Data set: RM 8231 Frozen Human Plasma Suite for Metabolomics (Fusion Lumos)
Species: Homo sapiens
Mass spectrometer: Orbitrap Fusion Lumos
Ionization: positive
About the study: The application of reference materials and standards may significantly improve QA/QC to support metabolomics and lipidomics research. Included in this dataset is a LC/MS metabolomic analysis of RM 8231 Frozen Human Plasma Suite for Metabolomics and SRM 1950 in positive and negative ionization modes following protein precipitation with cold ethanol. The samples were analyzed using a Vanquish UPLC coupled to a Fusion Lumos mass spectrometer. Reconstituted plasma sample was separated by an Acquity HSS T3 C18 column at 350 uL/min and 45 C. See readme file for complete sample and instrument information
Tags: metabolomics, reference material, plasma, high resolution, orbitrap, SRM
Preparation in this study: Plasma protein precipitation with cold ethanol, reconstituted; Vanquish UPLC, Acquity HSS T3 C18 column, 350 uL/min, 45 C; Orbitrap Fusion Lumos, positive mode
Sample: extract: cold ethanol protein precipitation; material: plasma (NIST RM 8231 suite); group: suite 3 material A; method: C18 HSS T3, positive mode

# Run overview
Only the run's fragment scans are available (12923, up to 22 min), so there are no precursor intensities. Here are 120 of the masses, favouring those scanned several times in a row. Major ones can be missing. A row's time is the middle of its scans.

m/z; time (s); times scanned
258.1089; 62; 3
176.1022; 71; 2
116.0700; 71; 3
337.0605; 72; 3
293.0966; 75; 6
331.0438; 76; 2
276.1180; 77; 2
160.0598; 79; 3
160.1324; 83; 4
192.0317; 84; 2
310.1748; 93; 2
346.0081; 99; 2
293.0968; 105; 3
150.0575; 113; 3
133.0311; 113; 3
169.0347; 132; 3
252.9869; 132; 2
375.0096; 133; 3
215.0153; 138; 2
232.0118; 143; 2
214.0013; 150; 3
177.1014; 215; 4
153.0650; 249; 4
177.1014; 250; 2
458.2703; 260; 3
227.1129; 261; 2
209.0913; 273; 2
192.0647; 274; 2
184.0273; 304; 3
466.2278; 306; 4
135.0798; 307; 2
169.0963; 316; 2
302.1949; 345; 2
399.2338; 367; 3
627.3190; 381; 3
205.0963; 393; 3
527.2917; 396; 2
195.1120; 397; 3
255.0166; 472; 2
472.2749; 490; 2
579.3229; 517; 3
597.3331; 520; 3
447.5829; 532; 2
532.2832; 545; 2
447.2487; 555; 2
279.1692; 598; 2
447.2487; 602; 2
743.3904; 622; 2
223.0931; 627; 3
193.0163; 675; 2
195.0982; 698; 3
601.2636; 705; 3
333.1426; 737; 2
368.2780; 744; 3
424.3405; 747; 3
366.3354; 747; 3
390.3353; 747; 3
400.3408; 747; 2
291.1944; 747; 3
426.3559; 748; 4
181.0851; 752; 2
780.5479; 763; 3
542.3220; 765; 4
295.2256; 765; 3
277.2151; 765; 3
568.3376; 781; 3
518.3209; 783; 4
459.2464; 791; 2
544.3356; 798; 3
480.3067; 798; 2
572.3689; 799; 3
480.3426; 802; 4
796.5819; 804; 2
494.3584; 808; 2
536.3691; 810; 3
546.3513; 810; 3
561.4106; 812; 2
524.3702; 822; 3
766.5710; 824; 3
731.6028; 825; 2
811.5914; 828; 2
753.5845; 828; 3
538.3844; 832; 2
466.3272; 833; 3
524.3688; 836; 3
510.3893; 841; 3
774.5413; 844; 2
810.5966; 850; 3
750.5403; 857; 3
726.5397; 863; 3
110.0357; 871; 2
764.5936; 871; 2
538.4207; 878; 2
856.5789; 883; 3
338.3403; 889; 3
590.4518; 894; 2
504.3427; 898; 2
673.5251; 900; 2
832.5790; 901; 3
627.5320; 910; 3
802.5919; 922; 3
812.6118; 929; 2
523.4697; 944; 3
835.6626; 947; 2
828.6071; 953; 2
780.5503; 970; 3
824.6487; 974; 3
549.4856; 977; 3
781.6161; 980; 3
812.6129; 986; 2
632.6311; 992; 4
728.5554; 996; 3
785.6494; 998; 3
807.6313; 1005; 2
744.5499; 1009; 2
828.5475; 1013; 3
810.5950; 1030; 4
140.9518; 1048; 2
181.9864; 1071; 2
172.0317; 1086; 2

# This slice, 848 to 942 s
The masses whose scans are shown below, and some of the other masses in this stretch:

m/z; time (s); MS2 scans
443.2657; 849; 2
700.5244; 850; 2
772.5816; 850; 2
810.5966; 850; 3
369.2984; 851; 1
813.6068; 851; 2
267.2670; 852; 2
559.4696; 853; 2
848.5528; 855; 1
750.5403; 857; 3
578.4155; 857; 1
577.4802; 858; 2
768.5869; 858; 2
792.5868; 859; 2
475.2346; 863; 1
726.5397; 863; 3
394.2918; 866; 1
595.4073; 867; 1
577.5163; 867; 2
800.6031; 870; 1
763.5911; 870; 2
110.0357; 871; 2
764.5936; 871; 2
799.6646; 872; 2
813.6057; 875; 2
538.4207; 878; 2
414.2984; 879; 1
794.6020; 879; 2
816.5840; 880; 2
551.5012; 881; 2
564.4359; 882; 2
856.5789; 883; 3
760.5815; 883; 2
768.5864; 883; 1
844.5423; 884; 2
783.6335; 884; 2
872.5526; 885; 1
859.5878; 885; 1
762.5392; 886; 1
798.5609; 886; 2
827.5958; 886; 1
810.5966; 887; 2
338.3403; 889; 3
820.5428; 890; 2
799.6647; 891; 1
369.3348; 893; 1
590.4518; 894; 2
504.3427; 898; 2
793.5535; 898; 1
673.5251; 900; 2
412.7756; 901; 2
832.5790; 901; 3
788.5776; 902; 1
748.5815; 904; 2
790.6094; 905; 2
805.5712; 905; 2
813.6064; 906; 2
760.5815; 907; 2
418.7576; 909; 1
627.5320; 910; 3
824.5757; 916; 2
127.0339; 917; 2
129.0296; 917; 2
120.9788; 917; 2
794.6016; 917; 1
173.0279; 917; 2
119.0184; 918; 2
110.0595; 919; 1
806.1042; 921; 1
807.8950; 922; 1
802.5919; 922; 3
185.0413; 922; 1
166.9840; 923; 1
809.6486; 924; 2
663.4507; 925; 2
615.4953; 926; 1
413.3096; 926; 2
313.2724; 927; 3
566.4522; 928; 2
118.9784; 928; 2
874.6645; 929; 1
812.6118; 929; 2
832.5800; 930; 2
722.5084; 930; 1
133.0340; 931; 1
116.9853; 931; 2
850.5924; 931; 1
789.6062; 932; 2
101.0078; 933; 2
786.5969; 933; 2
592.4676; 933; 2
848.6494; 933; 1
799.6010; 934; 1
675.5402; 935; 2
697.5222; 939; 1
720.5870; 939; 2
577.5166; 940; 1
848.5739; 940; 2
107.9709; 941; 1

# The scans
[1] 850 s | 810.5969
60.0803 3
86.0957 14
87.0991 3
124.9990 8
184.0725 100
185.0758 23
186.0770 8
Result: Fragments are those of a phosphatidylcholine. Mass fits PC 38:4, C46H84NO8P, as [M+H]+. Sum composition; the individual chains are not resolved.

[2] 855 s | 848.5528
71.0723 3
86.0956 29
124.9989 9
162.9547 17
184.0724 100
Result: Appears at about the same time as scan 1, and the two masses fit one molecule, C46H84NO8P, as [M+H]+ there and [M+K]+ here. Probably PC 38:4, C46H84NO8P, as [M+K]+. This ion alone may not settle the call. (p = 0.80)

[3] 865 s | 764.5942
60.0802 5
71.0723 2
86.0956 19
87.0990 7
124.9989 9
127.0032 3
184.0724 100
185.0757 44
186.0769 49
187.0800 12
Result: Small ions: 86.0956 C5H12N+, 60.0802 C3H10N+.

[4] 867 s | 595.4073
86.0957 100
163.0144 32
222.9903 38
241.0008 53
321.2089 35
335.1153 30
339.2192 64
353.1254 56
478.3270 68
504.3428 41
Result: Precursor loses C3H9NO2 to 504.3428. Small ions: 86.0957 C5H12N+.

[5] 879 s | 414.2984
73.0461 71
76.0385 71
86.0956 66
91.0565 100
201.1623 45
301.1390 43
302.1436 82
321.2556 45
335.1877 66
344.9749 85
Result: Ion formula C26H40NO3+; adduct and structure open. (p = 1.00) Likely class: Steroids and steroid derivatives.

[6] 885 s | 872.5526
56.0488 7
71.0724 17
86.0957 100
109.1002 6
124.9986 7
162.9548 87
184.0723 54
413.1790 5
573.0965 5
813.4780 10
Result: Small ions: 109.1002 C8H13+, 86.0957 C5H12N+, 56.0488 C3H6N+.

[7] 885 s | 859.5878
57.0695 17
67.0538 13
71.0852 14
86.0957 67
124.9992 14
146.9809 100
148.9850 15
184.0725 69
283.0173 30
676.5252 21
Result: Small ions: 86.0957 C5H12N+, 71.0852 C5H11+, 67.0538 C5H7+, 57.0695 C4H9+.

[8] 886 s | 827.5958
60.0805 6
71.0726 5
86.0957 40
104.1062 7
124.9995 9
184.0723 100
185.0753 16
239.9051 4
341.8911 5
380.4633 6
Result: Small ions: 104.1062 C5H14NO+, 86.0957 C5H12N+, 60.0805 C3H10N+.

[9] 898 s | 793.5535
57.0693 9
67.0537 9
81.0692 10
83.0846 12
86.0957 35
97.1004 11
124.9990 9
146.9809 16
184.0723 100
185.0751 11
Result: Ion formula C45H79NO8P+; adduct and structure open. (p = 0.94) Likely class: Glycerophospholipids. The selected precursor is its M+1 isotope peak.

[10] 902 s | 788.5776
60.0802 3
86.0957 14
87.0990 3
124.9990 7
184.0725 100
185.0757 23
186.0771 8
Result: Best ion formula, uncertain: C43H83NO9P+.

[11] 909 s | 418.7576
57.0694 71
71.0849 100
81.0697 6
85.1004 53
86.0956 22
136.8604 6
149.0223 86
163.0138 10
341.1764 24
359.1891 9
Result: Small ions: 86.0956 C5H12N+, 85.1004 C6H13+, 81.0697 C6H9+, 71.0849 C5H11+, 57.0694 C4H9+.

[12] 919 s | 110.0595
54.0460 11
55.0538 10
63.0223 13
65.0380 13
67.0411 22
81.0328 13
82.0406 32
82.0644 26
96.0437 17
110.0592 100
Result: Likely formula C6H7NO ([M+H]+, ion C6H8NO+). (p = 0.74).
Possible structures (probability): 1-Methyl-2-pyridone, Cn1ccccc1=O as [M+H]+: 0.17 | 1-methylpyridin-1-ium-3-ol, C[n+]1cccc(O)c1 as [M]+: 0.07 | none of these: 0.76

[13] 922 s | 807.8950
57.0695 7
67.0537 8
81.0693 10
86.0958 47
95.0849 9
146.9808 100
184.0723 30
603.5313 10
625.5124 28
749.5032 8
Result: Small ions: 95.0849 C7H11+, 86.0958 C5H12N+, 81.0693 C6H9+, 67.0537 C5H7+, 57.0695 C4H9+.

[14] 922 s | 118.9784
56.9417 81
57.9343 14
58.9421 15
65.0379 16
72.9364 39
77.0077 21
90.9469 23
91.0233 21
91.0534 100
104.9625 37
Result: Probably not a sample metabolite as such: iron adduct ion, FeC2H7O2+. (p = 0.97)

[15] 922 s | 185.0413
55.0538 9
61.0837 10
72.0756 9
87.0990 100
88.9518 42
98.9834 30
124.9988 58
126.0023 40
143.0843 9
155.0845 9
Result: Small ions: 55.0538 C4H7+.

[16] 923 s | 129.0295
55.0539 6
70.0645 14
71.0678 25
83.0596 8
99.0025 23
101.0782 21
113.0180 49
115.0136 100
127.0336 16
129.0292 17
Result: Probably not a sample metabolite as such: magnesium adduct ion, MgC6H5N2+. (p = 0.91)

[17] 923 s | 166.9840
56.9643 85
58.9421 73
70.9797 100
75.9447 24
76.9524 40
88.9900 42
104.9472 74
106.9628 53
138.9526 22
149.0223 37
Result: Likely inorganic or metal-containing ion. (p = 0.80)

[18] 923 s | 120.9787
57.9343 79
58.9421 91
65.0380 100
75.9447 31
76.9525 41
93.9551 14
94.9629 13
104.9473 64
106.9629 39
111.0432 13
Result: Likely inorganic or metal-containing ion. (p = 0.80)

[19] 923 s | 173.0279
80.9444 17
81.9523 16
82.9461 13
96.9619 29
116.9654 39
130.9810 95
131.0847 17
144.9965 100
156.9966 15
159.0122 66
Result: Likely inorganic or metal-containing ion. A better scan would help confirm this. (p = 0.78)

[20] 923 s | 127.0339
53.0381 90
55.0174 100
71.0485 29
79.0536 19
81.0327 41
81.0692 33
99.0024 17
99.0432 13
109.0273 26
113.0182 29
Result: Precursor loses C2H4 to 99.0024. Small ions: 53.0381 C4H5+.

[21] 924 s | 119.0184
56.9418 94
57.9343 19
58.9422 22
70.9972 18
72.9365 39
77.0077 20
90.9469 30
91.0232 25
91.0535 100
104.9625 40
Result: Likely inorganic or metal-containing ion. A better scan would help confirm this. (p = 0.78)

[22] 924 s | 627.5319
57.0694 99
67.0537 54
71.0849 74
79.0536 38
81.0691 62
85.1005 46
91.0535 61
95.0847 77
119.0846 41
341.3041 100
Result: Best ion formula, uncertain: C41H71O4+. (p = 0.51)

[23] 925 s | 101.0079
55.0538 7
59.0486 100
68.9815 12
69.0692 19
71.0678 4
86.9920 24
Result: Probably not a sample metabolite as such: magnesium adduct ion, MgC2H5O3+. A better scan would help confirm this. (p = 0.95)

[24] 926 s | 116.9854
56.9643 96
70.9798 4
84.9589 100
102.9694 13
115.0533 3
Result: Likely inorganic or metal-containing ion. (p = 0.80)

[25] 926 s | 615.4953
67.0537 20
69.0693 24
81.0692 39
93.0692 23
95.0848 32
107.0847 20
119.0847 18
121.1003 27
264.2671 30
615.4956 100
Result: Likely formula C39H66O5 ([M+H]+, ion C39H67O5+). (p = 0.81) Likely class: Glycerolipids. A better scan would help confirm this.

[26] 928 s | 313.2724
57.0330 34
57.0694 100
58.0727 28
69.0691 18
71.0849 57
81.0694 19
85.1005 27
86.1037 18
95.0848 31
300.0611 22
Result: A weak lead: MG 16:0, C19H38O4, [M+H-H2O]+. (p = 0.50)

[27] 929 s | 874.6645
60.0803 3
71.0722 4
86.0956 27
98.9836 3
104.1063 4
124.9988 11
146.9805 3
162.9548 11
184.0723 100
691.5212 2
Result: Likely formula C52H92NO7P ([M+H]+, ion C52H93NO7P+). A better scan would help confirm this. (p = 0.76)

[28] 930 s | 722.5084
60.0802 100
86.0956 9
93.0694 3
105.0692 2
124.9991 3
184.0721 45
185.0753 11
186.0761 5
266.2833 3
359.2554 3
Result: Best ion formula, uncertain: C41H73NO7P+. (p = 0.75) Likely class: Glycerophospholipids.

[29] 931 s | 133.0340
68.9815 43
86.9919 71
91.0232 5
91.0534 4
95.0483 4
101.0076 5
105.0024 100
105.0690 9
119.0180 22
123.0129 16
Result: Probably not a sample metabolite as such: magnesium adduct ion, MgC3H9O4+. (p = 0.97)

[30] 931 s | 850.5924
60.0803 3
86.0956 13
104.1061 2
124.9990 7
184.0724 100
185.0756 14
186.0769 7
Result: A weak lead: PC 40:6;O, C48H84NO9P, [M+H]+. (p = 0.68)

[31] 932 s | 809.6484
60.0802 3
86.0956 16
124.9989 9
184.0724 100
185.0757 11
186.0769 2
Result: Probably SM 42:4;O2, C47H89N2O6P, as [M+H]+. This ion alone may not settle the call. (p = 0.78)

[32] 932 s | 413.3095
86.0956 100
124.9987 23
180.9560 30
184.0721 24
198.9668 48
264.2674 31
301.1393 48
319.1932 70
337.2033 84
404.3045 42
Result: Small ions: 86.0956 C5H12N+.

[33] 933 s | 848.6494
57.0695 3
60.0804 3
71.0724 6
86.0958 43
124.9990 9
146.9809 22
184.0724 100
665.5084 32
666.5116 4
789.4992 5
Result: Fragments: 184.0724 C5H15NO4P+, 86.0958 C5H12N+. Likely formula C50H90NO7P ([M+H]+, ion C50H91NO7P+). (p = 0.84)

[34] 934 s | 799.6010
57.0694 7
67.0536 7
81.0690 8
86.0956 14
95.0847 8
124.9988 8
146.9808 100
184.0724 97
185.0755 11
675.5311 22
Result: Best ion formula, uncertain: C45H85NO8P+. (p = 0.89) Likely class: Glycerophospholipids. The selected precursor is its M+1 isotope peak.

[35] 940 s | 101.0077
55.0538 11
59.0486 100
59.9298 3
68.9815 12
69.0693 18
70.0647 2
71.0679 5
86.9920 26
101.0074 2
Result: Probably not a sample metabolite as such: magnesium adduct ion, MgC2H5O3+. A better scan would help confirm this. (p = 0.95)

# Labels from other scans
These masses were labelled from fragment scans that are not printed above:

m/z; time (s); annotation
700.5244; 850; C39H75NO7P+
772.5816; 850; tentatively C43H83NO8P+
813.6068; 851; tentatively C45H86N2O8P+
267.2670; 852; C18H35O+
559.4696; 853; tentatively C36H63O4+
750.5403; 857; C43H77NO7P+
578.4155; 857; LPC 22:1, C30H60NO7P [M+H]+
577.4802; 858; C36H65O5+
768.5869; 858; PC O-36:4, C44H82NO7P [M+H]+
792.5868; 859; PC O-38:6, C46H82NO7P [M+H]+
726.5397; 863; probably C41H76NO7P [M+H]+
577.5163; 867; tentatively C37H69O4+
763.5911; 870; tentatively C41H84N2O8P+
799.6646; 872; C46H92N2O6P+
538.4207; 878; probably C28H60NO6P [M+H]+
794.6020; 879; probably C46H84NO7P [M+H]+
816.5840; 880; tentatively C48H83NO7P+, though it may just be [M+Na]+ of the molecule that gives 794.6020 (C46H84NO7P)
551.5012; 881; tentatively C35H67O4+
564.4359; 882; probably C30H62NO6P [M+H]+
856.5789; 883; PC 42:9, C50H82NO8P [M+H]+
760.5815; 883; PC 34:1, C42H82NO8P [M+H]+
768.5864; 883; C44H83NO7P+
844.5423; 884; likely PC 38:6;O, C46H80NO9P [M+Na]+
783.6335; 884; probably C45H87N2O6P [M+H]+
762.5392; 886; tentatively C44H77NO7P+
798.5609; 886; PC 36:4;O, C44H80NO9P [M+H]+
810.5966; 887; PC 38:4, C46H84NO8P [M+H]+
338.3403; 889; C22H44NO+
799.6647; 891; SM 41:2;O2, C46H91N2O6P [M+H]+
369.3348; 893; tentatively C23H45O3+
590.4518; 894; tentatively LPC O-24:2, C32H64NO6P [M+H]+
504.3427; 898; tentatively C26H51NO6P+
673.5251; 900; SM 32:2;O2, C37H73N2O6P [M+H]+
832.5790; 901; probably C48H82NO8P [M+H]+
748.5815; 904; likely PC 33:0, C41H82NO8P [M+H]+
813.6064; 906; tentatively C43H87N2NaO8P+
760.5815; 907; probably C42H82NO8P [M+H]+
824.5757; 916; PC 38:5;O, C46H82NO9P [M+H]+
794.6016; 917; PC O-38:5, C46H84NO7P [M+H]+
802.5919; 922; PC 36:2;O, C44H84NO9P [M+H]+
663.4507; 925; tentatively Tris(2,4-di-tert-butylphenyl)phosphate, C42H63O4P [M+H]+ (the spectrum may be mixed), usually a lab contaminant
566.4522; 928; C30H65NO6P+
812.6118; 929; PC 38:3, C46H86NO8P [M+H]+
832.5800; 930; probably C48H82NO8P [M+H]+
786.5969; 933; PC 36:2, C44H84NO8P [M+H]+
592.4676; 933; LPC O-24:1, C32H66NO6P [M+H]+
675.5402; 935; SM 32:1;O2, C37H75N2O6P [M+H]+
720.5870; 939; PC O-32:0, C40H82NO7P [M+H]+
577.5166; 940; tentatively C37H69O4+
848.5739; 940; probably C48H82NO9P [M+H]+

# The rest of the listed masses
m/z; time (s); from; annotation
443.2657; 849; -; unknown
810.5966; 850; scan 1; PC 38:4, C46H84NO8P [M+H]+
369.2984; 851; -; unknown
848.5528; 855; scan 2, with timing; probably [M+K]+ of the molecule that gives 810.5966 (PC 38:4)
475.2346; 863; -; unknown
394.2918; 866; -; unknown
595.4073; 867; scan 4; unknown
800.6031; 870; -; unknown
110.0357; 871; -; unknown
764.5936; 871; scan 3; unknown
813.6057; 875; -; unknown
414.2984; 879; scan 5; C26H40NO3+
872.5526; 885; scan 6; unknown
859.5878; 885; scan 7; unknown
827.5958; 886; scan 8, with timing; probably [M+2Na-H]+ of the molecule that gives 783.6335 (C45H87N2O6P)
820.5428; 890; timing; probably [M+Na]+ of the molecule that gives 798.5609 (PC 36:4;O)
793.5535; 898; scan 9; perhaps an isotope peak of C45H79NO8P+
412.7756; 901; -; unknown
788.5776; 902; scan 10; tentatively C43H83NO9P+
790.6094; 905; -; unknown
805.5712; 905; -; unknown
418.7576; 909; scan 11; unknown
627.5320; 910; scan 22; tentatively C41H71O4+
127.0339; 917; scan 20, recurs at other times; unknown (perhaps background, or a peak's tail)
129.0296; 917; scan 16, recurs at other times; probably a magnesium adduct ion (perhaps background, or a peak's tail)
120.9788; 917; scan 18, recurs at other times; probably an inorganic or metal-containing ion (perhaps background, or a peak's tail)
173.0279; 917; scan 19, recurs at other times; probably an inorganic or metal-containing ion (perhaps background, or a peak's tail)
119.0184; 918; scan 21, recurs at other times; probably an inorganic or metal-containing ion (perhaps background, or a peak's tail)
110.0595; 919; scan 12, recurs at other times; probably C6H7NO [M+H]+ (perhaps background, or a peak's tail)
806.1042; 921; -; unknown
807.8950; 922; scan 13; unknown
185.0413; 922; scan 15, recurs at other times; unknown (perhaps background, or a peak's tail)
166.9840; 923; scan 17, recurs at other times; probably an inorganic or metal-containing ion (perhaps background, or a peak's tail)
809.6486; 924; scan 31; likely SM 42:4;O2, C47H89N2O6P [M+H]+
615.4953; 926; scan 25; probably C39H66O5 [M+H]+
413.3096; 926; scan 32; unknown
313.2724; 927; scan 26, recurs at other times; tentatively MG 16:0, C19H38O4 [M+H-H2O]+ (perhaps background, or a peak's tail)
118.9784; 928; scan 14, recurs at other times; probably an iron adduct ion (perhaps background, or a peak's tail)
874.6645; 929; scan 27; probably C52H92NO7P [M+H]+
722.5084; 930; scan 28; tentatively C41H73NO7P+
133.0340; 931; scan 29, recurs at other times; probably a magnesium adduct ion (perhaps background, or a peak's tail)
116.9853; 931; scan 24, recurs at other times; probably an inorganic or metal-containing ion (perhaps background, or a peak's tail)
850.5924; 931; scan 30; tentatively PC 40:6;O, C48H84NO9P [M+H]+
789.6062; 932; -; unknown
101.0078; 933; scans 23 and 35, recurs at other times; probably a magnesium adduct ion (perhaps background, or a peak's tail)
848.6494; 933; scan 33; probably C50H90NO7P [M+H]+
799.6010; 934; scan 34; perhaps an isotope peak of C45H85NO8P+
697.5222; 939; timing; probably [M+Na]+ of the molecule that gives 675.5402 (SM 32:1;O2)
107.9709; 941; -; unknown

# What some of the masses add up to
- At 850 s, 2 masses probably come from one molecule, PC 38:4 (C46H84NO8P): 810.5966 [M+H]+ and 848.5528 [M+K]+.
- At 884 s, 2 masses probably come from one molecule, C45H87N2O6P: 783.6335 [M+H]+ and 827.5958 [M+2Na-H]+.
- At 886 s, 2 masses probably come from one molecule, PC 36:4;O (C44H80NO9P): 798.5609 [M+H]+ and 820.5428 [M+Na]+.
- At 935 s, 2 masses probably come from one molecule, SM 32:1;O2 (C37H75N2O6P): 675.5402 [M+H]+ and 697.5222 [M+Na]+.